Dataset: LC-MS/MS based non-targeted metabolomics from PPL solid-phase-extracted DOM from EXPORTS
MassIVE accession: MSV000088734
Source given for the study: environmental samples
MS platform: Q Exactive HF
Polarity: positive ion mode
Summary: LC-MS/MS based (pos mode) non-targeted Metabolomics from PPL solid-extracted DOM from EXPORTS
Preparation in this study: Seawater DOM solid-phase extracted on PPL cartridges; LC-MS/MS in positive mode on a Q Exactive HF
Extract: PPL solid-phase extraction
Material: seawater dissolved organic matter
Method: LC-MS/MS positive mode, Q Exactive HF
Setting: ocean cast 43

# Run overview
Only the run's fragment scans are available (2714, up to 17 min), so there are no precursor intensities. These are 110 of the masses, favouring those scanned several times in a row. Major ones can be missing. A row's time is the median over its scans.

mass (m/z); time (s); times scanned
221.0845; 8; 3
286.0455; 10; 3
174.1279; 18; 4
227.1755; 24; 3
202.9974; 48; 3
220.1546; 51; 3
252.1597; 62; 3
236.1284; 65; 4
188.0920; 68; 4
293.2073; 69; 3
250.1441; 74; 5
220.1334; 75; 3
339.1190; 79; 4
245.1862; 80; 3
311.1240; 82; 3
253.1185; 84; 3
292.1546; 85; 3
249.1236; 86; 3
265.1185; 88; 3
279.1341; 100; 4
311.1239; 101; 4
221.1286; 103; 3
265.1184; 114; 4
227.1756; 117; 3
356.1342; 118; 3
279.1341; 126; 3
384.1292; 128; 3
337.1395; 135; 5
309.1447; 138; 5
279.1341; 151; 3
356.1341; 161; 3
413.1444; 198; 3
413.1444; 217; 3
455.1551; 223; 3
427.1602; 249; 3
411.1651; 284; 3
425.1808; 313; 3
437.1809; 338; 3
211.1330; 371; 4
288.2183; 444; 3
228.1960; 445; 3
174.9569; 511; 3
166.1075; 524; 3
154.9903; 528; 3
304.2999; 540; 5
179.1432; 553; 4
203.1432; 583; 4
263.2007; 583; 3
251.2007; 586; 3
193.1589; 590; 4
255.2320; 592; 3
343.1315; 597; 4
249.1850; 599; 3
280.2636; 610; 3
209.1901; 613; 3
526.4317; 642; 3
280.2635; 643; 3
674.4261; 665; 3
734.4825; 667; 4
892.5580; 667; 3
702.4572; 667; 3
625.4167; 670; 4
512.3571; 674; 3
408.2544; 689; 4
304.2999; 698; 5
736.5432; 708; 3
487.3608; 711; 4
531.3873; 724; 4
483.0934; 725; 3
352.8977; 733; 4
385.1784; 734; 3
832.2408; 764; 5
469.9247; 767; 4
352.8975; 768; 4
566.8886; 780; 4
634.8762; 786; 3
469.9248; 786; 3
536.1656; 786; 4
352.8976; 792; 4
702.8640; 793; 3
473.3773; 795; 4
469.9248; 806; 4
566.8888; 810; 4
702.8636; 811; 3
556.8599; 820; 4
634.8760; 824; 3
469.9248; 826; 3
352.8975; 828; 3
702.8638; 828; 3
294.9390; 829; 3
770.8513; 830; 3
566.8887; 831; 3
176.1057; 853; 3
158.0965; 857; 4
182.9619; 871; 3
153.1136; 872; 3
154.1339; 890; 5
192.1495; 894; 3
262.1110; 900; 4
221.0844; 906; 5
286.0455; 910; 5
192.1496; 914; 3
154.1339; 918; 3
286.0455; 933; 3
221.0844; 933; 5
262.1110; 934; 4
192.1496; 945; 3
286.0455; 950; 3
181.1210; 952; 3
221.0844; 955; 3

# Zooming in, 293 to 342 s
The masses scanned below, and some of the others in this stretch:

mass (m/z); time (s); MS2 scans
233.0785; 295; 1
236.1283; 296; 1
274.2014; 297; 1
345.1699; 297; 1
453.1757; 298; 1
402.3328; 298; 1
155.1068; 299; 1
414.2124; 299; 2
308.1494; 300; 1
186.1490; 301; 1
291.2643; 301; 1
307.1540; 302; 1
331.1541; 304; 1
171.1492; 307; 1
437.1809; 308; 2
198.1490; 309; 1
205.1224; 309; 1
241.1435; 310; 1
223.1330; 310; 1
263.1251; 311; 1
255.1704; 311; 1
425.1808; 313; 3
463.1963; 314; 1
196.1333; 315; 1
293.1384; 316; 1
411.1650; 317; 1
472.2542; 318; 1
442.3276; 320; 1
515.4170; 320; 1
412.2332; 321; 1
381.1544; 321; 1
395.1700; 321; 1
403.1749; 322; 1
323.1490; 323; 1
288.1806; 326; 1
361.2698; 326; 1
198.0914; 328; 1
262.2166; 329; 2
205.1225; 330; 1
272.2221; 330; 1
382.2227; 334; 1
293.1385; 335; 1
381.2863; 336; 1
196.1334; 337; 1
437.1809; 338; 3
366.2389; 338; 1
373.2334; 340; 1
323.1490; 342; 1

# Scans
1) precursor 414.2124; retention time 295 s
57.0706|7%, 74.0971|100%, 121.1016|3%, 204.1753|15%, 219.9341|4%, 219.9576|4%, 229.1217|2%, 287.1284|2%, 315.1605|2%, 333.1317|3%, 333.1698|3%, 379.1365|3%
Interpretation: Best ion formula, uncertain: C20H32NO8+. This scan alone may not settle the call. (p = 0.79).
Assigned peaks: 57.0706 = C4H9+ | 204.1753 = C14H22N+

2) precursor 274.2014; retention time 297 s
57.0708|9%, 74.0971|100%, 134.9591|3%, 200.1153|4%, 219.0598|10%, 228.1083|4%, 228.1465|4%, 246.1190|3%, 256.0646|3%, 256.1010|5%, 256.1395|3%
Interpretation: Low-mass fragments fit 74.0971 C4H12N+. Ranked ion formulas (unconfirmed): C14H28NO4+, score 0.35. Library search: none.

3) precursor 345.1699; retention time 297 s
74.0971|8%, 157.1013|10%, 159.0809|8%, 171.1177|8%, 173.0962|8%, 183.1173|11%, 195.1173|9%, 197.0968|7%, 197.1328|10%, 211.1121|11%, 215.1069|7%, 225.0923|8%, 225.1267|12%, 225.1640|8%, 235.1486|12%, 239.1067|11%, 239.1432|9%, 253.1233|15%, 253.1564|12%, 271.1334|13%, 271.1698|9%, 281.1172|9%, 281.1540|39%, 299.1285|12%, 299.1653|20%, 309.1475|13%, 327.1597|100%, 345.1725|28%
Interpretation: The ion is C20H25O5+. (p = 1.00).
Assigned peaks: 157.1013 = C12H13+ | 159.0809 = C11H11O+ | 171.1177 = C13H15+ | 173.0962 = C12H13O+ | 183.1173 = C14H15+ | 195.1173 = C15H15+ | 197.0968 = C14H13O+ | 197.1328 = C15H17+ | 211.1121 = C15H15O+ | 215.1069 = C14H15O2+ | 225.0923 = C15H13O2+ | 225.1640 = C17H21+ | 235.1486 = C18H19+ | 239.1067 = C16H15O2+ | 239.1432 = C17H19O+ | 253.1233 = C17H17O2+ | 271.1334 = C17H19O3+ | 271.1698 = C18H23O2+ | 281.1540 = C19H21O2+ | 299.1285 = C18H19O4+ | 299.1653 = C19H23O3+ | 327.1597 = C20H23O4+ | 345.1725 = C20H25O5+ (precursor)

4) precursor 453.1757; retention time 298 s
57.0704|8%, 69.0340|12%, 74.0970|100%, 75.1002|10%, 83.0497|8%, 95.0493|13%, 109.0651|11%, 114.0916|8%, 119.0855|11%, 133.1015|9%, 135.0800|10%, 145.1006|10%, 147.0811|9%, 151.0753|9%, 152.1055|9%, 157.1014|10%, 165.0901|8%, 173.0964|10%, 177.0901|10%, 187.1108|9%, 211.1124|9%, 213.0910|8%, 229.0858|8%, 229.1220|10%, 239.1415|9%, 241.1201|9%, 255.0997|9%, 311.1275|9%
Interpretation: Best ion formula, uncertain: C22H29O10+. This scan alone may not settle the call. Some main peaks are unassigned, so the spectrum may be mixed.

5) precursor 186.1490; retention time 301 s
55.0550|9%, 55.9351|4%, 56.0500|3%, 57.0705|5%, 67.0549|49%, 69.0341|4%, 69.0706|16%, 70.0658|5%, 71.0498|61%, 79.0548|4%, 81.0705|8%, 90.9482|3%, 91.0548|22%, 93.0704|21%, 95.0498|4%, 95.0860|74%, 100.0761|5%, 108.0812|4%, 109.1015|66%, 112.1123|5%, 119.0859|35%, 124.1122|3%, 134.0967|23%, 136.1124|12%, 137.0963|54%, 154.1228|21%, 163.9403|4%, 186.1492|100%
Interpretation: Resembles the [M+H]+ spectrum of gabapentin (NCC1(CC(=O)O)CCCCC1, m/z 172.1332); the precursor differs by +CH2. (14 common, 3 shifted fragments) That gives C10H19NO2 ([M+H]+). The scaffold is a hypothesis.
Assigned peaks: 55.0550 = C4H7+ | 67.0549 = C5H7+ | 69.0341 = C4H5O+ | 69.0706 = C5H9+ | 71.0498 = C4H7O+ | 79.0548 = C6H7+ | 81.0705 = C6H9+ | 91.0548 = C7H7+ | 93.0704 = C7H9+ | 95.0860 = C7H11+ | 109.1015 = C8H13+ | 112.1123 = C7H14N+ | 119.0859 = C9H11+ | 124.1122 = C8H14N+ | 136.1124 = C9H14N+ | 137.0963 = C9H13O+ | 154.1228 = C9H16NO+ | 186.1492 = C10H20NO2+ (precursor)

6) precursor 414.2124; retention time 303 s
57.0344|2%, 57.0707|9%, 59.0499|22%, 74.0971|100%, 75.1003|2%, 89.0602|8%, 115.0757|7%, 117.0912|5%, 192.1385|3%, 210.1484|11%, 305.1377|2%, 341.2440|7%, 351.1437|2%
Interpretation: Best ion formula, uncertain: C20H32NO8+. (p = 0.81).
Assigned peaks: 57.0707 = C4H9+ | 59.0499 = C3H7O+ | 89.0602 = C4H9O2+ | 115.0757 = C6H11O2+ | 117.0912 = C6H13O2+

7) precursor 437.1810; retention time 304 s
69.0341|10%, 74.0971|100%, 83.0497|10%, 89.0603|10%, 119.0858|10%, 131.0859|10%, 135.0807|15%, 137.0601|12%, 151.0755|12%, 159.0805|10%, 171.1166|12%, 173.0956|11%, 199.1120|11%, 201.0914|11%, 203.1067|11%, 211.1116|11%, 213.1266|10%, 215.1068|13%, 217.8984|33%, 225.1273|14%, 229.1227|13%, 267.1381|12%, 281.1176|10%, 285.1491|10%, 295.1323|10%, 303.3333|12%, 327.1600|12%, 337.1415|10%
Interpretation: Best ion formula, uncertain: C22H29O9+. This scan alone may not settle the call. (p = 0.74).
Assigned peaks: 69.0341 = C4H5O+ | 83.0497 = C5H7O+ | 89.0603 = C4H9O2+ | 119.0858 = C9H11+ | 131.0859 = C10H11+ | 135.0807 = C9H11O+ | 137.0601 = C8H9O2+ | 151.0755 = C9H11O2+ | 159.0805 = C11H11O+ | 171.1166 = C13H15+ | 199.1120 = C14H15O+ | 201.0914 = C13H13O2+ | 203.1067 = C13H15O2+ | 211.1116 = C15H15O+ | 215.1068 = C14H15O2+ | 225.1273 = C16H17O+ | 229.1227 = C15H17O2+ | 267.1381 = C18H19O2+ | 285.1491 = C18H21O3+ | 327.1600 = C20H23O4+

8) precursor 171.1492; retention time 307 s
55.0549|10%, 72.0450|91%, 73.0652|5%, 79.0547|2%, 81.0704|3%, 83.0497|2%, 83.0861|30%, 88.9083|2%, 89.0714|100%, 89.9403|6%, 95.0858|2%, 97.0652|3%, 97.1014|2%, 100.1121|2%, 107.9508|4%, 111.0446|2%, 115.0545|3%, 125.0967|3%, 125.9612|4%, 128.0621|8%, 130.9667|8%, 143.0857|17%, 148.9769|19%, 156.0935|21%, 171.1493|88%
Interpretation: [M+H]+ of C9H18N2O; best candidate, uncertain: 3-Cyclohexyl-1,1-dimethylurea, CN(C)C(=O)NC1CCCCC1. (p = 0.54).
Chance of each structure for C9H18N2O [M+H]+: 3-Cyclohexyl-1,1-dimethylurea, CN(C)C(=O)NC1CCCCC1: 54% | something else: 46%
Assigned peaks: 55.0549 = C4H7+ | 72.0450 = C3H6NO+ | 73.0652 = C4H9O+ | 83.0861 = C6H11+ | 89.0714 = C3H9N2O+ | 171.1493 = C9H19N2O+ (precursor)

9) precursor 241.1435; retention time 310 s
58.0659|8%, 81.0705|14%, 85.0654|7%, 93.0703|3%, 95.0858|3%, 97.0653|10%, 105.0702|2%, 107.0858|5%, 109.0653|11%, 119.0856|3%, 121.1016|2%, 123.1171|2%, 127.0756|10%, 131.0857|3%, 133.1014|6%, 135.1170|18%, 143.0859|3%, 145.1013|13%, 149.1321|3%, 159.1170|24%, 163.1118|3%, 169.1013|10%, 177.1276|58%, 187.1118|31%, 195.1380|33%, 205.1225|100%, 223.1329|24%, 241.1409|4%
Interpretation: C13H21O4+; most likely C13H20O4 as [M+H]+. No structure assigned. (p = 0.92).
Assigned peaks: 81.0705 = C6H9+ | 85.0654 = C5H9O+ | 97.0653 = C6H9O+ | 107.0858 = C8H11+ | 109.0653 = C7H9O+ | 127.0756 = C7H11O2+ | 133.1014 = C10H13+ | 135.1170 = C10H15+ | 145.1013 = C11H13+ | 159.1170 = C12H15+ | 169.1013 = C13H13+ | 177.1276 = C12H17O+ | 187.1118 = C13H15O+ | 195.1380 = C12H19O2+ | 205.1225 = C13H17O2+ | 223.1329 = C13H19O3+

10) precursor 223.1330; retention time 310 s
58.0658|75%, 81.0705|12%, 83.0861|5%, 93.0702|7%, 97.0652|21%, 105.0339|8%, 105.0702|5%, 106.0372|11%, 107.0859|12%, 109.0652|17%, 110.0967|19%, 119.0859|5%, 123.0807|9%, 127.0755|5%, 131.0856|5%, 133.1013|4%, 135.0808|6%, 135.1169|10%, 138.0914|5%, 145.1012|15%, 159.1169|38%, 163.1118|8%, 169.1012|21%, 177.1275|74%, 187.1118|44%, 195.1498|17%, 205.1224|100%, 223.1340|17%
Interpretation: Appears at about the same time as scan 9, and the two masses fit one molecule, C13H20O4, as [M+H]+ there and [M+H-H2O]+ here. The ion is then C13H19O3+.
Assigned peaks: 81.0705 = C6H9+ | 83.0861 = C6H11+ | 93.0702 = C7H9+ | 97.0652 = C6H9O+ | 105.0339 = C7H5O+ | 105.0702 = C8H9+ | 107.0859 = C8H11+ | 109.0652 = C7H9O+ | 119.0859 = C9H11+ | 123.0807 = C8H11O+ | 127.0755 = C7H11O2+ | 131.0856 = C10H11+ | 133.1013 = C10H13+ | 135.0808 = C9H11O+ | 135.1169 = C10H15+ | 145.1012 = C11H13+ | 159.1169 = C12H15+ | 163.1118 = C11H15O+ | 169.1012 = C13H13+ | 177.1275 = C12H17O+ | 187.1118 = C13H15O+ | 205.1224 = C13H17O2+ | 223.1340 = C13H19O3+ (precursor)

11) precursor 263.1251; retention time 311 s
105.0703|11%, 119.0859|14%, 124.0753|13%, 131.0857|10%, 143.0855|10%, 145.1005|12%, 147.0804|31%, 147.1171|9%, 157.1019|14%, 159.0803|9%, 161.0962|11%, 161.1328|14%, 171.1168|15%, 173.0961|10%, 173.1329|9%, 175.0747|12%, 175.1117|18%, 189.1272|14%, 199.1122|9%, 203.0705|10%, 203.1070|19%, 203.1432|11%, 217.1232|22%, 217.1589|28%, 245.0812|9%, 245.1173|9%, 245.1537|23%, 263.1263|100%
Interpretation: Elutes with scan 9, and the two masses fit one molecule, C13H20O4, as [M+H]+ there and [M+Na]+ here. The ion is then C13H20NaO4+.
Assigned peaks: 105.0703 = C8H9+ | 119.0859 = C9H11+ | 131.0857 = C10H11+ | 143.0855 = C11H11+ | 147.0804 = C10H11O+ | 147.1171 = C11H15+ | 157.1019 = C12H13+ | 159.0803 = C11H11O+ | 161.0962 = C11H13O+ | 161.1328 = C12H17+ | 171.1168 = C13H15+ | 173.0961 = C12H13O+ | 175.1117 = C12H15O+ | 189.1272 = C13H17O+ | 203.1070 = C13H15O2+ | 263.1263 = C13H20NaO4+ (precursor)

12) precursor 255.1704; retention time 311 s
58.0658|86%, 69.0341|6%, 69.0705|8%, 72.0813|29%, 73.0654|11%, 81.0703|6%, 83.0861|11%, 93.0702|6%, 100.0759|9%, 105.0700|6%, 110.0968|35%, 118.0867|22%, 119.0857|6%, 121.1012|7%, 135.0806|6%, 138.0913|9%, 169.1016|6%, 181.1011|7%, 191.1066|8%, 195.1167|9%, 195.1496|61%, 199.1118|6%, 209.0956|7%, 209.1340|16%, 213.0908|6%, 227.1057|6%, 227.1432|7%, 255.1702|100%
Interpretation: C13H23N2O3+; most likely C13H22N2O3 as [M+H]+. No structure assigned. (p = 0.90). Class: Carboxylic acids and derivatives.
Assigned peaks: 58.0658 = C3H8N+ | 69.0341 = C4H5O+ | 69.0705 = C5H9+ | 72.0813 = C4H10N+ | 73.0654 = C4H9O+ | 81.0703 = C6H9+ | 83.0861 = C6H11+ | 93.0702 = C7H9+ | 100.0759 = C5H10NO+ | 105.0700 = C8H9+ | 110.0968 = C7H12N+ | 118.0867 = C5H12NO2+ | 119.0857 = C9H11+ | 121.1012 = C9H13+ | 135.0806 = C9H11O+ | 138.0913 = C8H12NO+ | 191.1066 = C12H15O2+ | 195.1496 = C11H19N2O+ | 255.1702 = C13H23N2O3+ (precursor)

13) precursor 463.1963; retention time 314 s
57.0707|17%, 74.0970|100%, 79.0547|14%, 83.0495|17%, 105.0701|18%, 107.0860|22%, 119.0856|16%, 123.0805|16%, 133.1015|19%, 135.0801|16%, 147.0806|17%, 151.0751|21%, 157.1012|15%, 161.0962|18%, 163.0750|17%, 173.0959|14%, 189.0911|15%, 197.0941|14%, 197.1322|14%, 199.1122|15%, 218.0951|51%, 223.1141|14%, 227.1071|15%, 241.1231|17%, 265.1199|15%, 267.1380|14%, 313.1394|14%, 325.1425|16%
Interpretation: Best ion formula, uncertain: C24H31O9+. (p = 0.77).
Assigned peaks: 57.0707 = C4H9+ | 79.0547 = C6H7+ | 83.0495 = C5H7O+ | 105.0701 = C8H9+ | 107.0860 = C8H11+ | 119.0856 = C9H11+ | 123.0805 = C8H11O+ | 133.1015 = C10H13+ | 135.0801 = C9H11O+ | 147.0806 = C10H11O+ | 151.0751 = C9H11O2+ | 157.1012 = C12H13+ | 161.0962 = C11H13O+ | 163.0750 = C10H11O2+ | 173.0959 = C12H13O+ | 189.0911 = C12H13O2+ | 197.1322 = C15H17+ | 199.1122 = C14H15O+ | 218.0951 = C13H14O3+• | 227.1071 = C15H15O2+ | 241.1231 = C16H17O2+ | 267.1380 = C18H19O2+

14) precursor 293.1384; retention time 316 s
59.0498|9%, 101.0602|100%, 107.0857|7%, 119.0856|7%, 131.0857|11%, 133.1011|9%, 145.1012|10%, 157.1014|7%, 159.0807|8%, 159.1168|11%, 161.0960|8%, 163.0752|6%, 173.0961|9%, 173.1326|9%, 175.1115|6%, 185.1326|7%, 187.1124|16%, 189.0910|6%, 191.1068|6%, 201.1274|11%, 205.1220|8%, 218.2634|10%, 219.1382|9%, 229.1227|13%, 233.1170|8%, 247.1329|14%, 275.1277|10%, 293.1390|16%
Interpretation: The ion is C16H21O5+. (p = 0.99).
Assigned peaks: 59.0498 = C3H7O+ | 101.0602 = C5H9O2+ | 107.0857 = C8H11+ | 119.0856 = C9H11+ | 131.0857 = C10H11+ | 133.1011 = C10H13+ | 145.1012 = C11H13+ | 157.1014 = C12H13+ | 159.0807 = C11H11O+ | 159.1168 = C12H15+ | 161.0960 = C11H13O+ | 163.0752 = C10H11O2+ | 173.0961 = C12H13O+ | 173.1326 = C13H17+ | 175.1115 = C12H15O+ | 185.1326 = C14H17+ | 187.1124 = C13H15O+ | 189.0910 = C12H13O2+ | 191.1068 = C12H15O2+ | 201.1274 = C14H17O+ | 219.1382 = C14H19O2+ | 229.1227 = C15H17O2+ | 247.1329 = C15H19O3+ | 293.1390 = C16H21O5+ (precursor)

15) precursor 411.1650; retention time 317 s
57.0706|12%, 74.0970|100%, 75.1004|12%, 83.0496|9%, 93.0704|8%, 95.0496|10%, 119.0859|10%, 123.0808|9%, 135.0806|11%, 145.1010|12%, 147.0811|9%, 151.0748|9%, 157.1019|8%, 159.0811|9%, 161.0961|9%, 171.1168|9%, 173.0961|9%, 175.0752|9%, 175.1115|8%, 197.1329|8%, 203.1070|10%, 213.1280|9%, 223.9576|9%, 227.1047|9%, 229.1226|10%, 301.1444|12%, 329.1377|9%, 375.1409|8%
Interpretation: C20H27O9+; most likely C20H26O9 as [M+H]+. No structure assigned. Some main peaks are unassigned, so the spectrum may be mixed.

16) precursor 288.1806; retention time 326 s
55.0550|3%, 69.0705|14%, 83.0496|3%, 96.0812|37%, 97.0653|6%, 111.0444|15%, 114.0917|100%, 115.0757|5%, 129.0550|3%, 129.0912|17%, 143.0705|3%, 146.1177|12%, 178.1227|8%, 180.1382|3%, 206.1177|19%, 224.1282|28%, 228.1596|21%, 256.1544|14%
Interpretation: C14H26NO5+; most likely C14H25NO5 as [M+H]+. No structure assigned. (p = 1.00). Class: Fatty Acyls.
Chance of each structure for C14H25NO5 [M+H]+: COC(=O)CCCCCNC(=O)CCCCCC(=O)O (in silico): 10% | COC(=O)CCCCCNC(=O)CCCCC(=O)OC (in silico): 5% | something else: 85%
Assigned peaks: 69.0705 = C5H9+ | 96.0812 = C6H10N+ | 97.0653 = C6H9O+ | 111.0444 = C6H7O2+ | 114.0917 = C6H12NO+ | 115.0757 = C6H11O2+ | 129.0912 = C7H13O2+ | 146.1177 = C7H16NO2+ | 178.1227 = C11H16NO+ | 206.1177 = C12H16NO2+ | 224.1282 = C12H18NO3+ | 228.1596 = C12H22NO3+ | 256.1544 = C13H22NO4+

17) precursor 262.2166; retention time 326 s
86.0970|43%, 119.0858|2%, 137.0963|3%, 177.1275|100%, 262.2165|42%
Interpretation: The ion is C17H28NO+. (p = 0.99).
Assigned peaks: 86.0970 = C5H12N+ | 177.1275 = C12H17O+ | 262.2165 = C17H28NO+ (precursor)

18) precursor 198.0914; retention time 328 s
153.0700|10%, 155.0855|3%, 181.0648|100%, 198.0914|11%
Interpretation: The ion is C13H12NO+. (p = 1.00).
Assigned peaks: 153.0700 = C12H9+ | 181.0648 = C13H9O+ | 198.0914 = C13H12NO+ (precursor)

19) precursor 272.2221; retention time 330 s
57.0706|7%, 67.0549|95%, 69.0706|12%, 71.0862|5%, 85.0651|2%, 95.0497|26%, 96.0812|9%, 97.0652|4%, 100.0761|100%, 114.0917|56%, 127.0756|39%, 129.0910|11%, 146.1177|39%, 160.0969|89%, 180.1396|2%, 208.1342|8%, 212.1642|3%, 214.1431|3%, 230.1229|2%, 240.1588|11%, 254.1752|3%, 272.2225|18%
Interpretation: C15H30NO3+; most likely C15H29NO3 as [M+H]+. No structure assigned. (p = 0.87).
Assigned peaks: 57.0706 = C4H9+ | 67.0549 = C5H7+ | 69.0706 = C5H9+ | 71.0862 = C5H11+ | 95.0497 = C6H7O+ | 96.0812 = C6H10N+ | 97.0652 = C6H9O+ | 100.0761 = C5H10NO+ | 114.0917 = C6H12NO+ | 127.0756 = C7H11O2+ | 129.0910 = C7H13O2+ | 146.1177 = C7H16NO2+ | 160.0969 = C7H14NO3+ | 272.2225 = C15H30NO3+ (precursor)

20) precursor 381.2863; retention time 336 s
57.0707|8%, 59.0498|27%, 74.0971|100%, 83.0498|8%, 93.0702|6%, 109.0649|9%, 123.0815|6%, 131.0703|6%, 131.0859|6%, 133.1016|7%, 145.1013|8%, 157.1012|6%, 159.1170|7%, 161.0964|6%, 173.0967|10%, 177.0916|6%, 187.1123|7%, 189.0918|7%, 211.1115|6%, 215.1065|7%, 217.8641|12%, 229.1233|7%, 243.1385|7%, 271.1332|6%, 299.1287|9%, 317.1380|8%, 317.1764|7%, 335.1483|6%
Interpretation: Low-mass fragments fit 161.0964 C11H13O+, 159.1170 C12H15+, 145.1013 C11H13+, 133.1016 C10H13+, 131.0859 C10H11+, 131.0703 C6H11O3+, 109.0649 C7H9O+, 93.0702 C7H9+, 83.0498 C5H7O+, 74.0971 C4H12N+, 59.0498 C3H7O+. Ranked ion formulas (unconfirmed): C20H37N4O3+, score 0.27. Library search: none.

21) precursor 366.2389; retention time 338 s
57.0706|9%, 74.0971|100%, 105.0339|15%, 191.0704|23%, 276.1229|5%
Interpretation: Best ion formula, uncertain: C19H32N3O4+. Another ion of the same compound would help confirm this. (p = 0.74).
Assigned peaks: 57.0706 = C4H9+ | 74.0971 = C4H12N+ | 105.0339 = C7H5O+ | 191.0704 = C11H11O3+

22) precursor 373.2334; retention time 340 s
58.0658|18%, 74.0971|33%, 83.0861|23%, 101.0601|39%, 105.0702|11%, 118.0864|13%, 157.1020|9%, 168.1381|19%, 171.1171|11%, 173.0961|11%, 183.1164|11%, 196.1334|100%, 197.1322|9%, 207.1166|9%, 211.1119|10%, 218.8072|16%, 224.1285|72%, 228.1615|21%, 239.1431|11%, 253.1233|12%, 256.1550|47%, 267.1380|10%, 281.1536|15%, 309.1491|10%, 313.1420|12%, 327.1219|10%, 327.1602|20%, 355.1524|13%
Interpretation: Best ion formula, uncertain: C18H33N2O6+. Another ion of the same compound would help confirm this. (p = 0.81).
Assigned peaks: 58.0658 = C3H8N+ | 74.0971 = C4H12N+ | 83.0861 = C6H11+ | 101.0601 = C5H9O2+ | 105.0702 = C8H9+ | 118.0864 = C5H12NO2+ | 157.1020 = C12H13+ | 168.1381 = C10H18NO+ | 171.1171 = C13H15+ | 173.0961 = C12H13O+ | 196.1334 = C11H18NO2+ | 197.1322 = C15H17+ | 211.1119 = C15H15O+ | 224.1285 = C12H18NO3+ | 239.1431 = C17H19O+ | 256.1550 = C13H22NO4+

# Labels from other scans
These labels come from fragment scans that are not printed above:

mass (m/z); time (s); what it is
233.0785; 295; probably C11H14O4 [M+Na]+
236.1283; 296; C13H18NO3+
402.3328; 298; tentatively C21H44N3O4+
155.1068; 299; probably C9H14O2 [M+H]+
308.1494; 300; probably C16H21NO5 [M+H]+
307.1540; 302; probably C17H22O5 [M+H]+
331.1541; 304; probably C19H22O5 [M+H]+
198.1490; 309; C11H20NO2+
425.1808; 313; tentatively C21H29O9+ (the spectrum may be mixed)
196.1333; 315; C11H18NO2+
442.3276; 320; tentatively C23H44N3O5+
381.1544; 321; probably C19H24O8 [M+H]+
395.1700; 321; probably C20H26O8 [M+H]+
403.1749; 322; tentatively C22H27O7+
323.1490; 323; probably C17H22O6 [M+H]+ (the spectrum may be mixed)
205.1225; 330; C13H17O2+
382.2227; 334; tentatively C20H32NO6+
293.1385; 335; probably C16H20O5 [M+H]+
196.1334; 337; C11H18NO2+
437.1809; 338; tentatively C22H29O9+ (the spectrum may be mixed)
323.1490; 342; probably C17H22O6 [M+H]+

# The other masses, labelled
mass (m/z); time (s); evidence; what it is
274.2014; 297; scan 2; not assigned
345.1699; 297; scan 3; C20H25O5+
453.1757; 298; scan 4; tentatively C22H29O10+ (the spectrum may be mixed)
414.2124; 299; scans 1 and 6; tentatively C20H32NO8+
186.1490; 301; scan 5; probably C10H19NO2 [M+H]+
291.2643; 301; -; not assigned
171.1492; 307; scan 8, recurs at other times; tentatively 3-Cyclohexyl-1,1-dimethylurea, C9H18N2O [M+H]+ (perhaps background, or a peak's tail)
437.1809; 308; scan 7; tentatively C22H29O9+
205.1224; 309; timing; probably [M+H-2H2O]+ of the molecule that gives 241.1435 (C13H20O4)
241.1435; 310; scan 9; probably C13H20O4 [M+H]+
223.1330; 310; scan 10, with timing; probably [M+H-H2O]+ of the molecule that gives 241.1435 (C13H20O4)
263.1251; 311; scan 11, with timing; probably [M+Na]+ of the molecule that gives 241.1435 (C13H20O4)
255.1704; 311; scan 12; probably C13H22N2O3 [M+H]+
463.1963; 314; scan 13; tentatively C24H31O9+
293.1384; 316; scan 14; C16H21O5+
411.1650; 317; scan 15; probably C20H26O9 [M+H]+ (the spectrum may be mixed)
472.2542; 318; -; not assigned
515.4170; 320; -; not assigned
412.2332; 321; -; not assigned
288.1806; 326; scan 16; probably C14H25NO5 [M+H]+
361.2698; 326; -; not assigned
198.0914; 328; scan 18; C13H12NO+
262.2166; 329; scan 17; C17H28NO+
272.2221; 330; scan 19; probably C15H29NO3 [M+H]+
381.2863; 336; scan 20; not assigned
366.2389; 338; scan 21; tentatively C19H32N3O4+
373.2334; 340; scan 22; tentatively C18H33N2O6+

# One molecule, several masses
- At 310 s, 4 masses probably come from one molecule, C13H20O4: 241.1435 [M+H]+, 263.1251 [M+Na]+, 223.1330 [M+H-H2O]+ and 205.1224 [M+H-2H2O]+.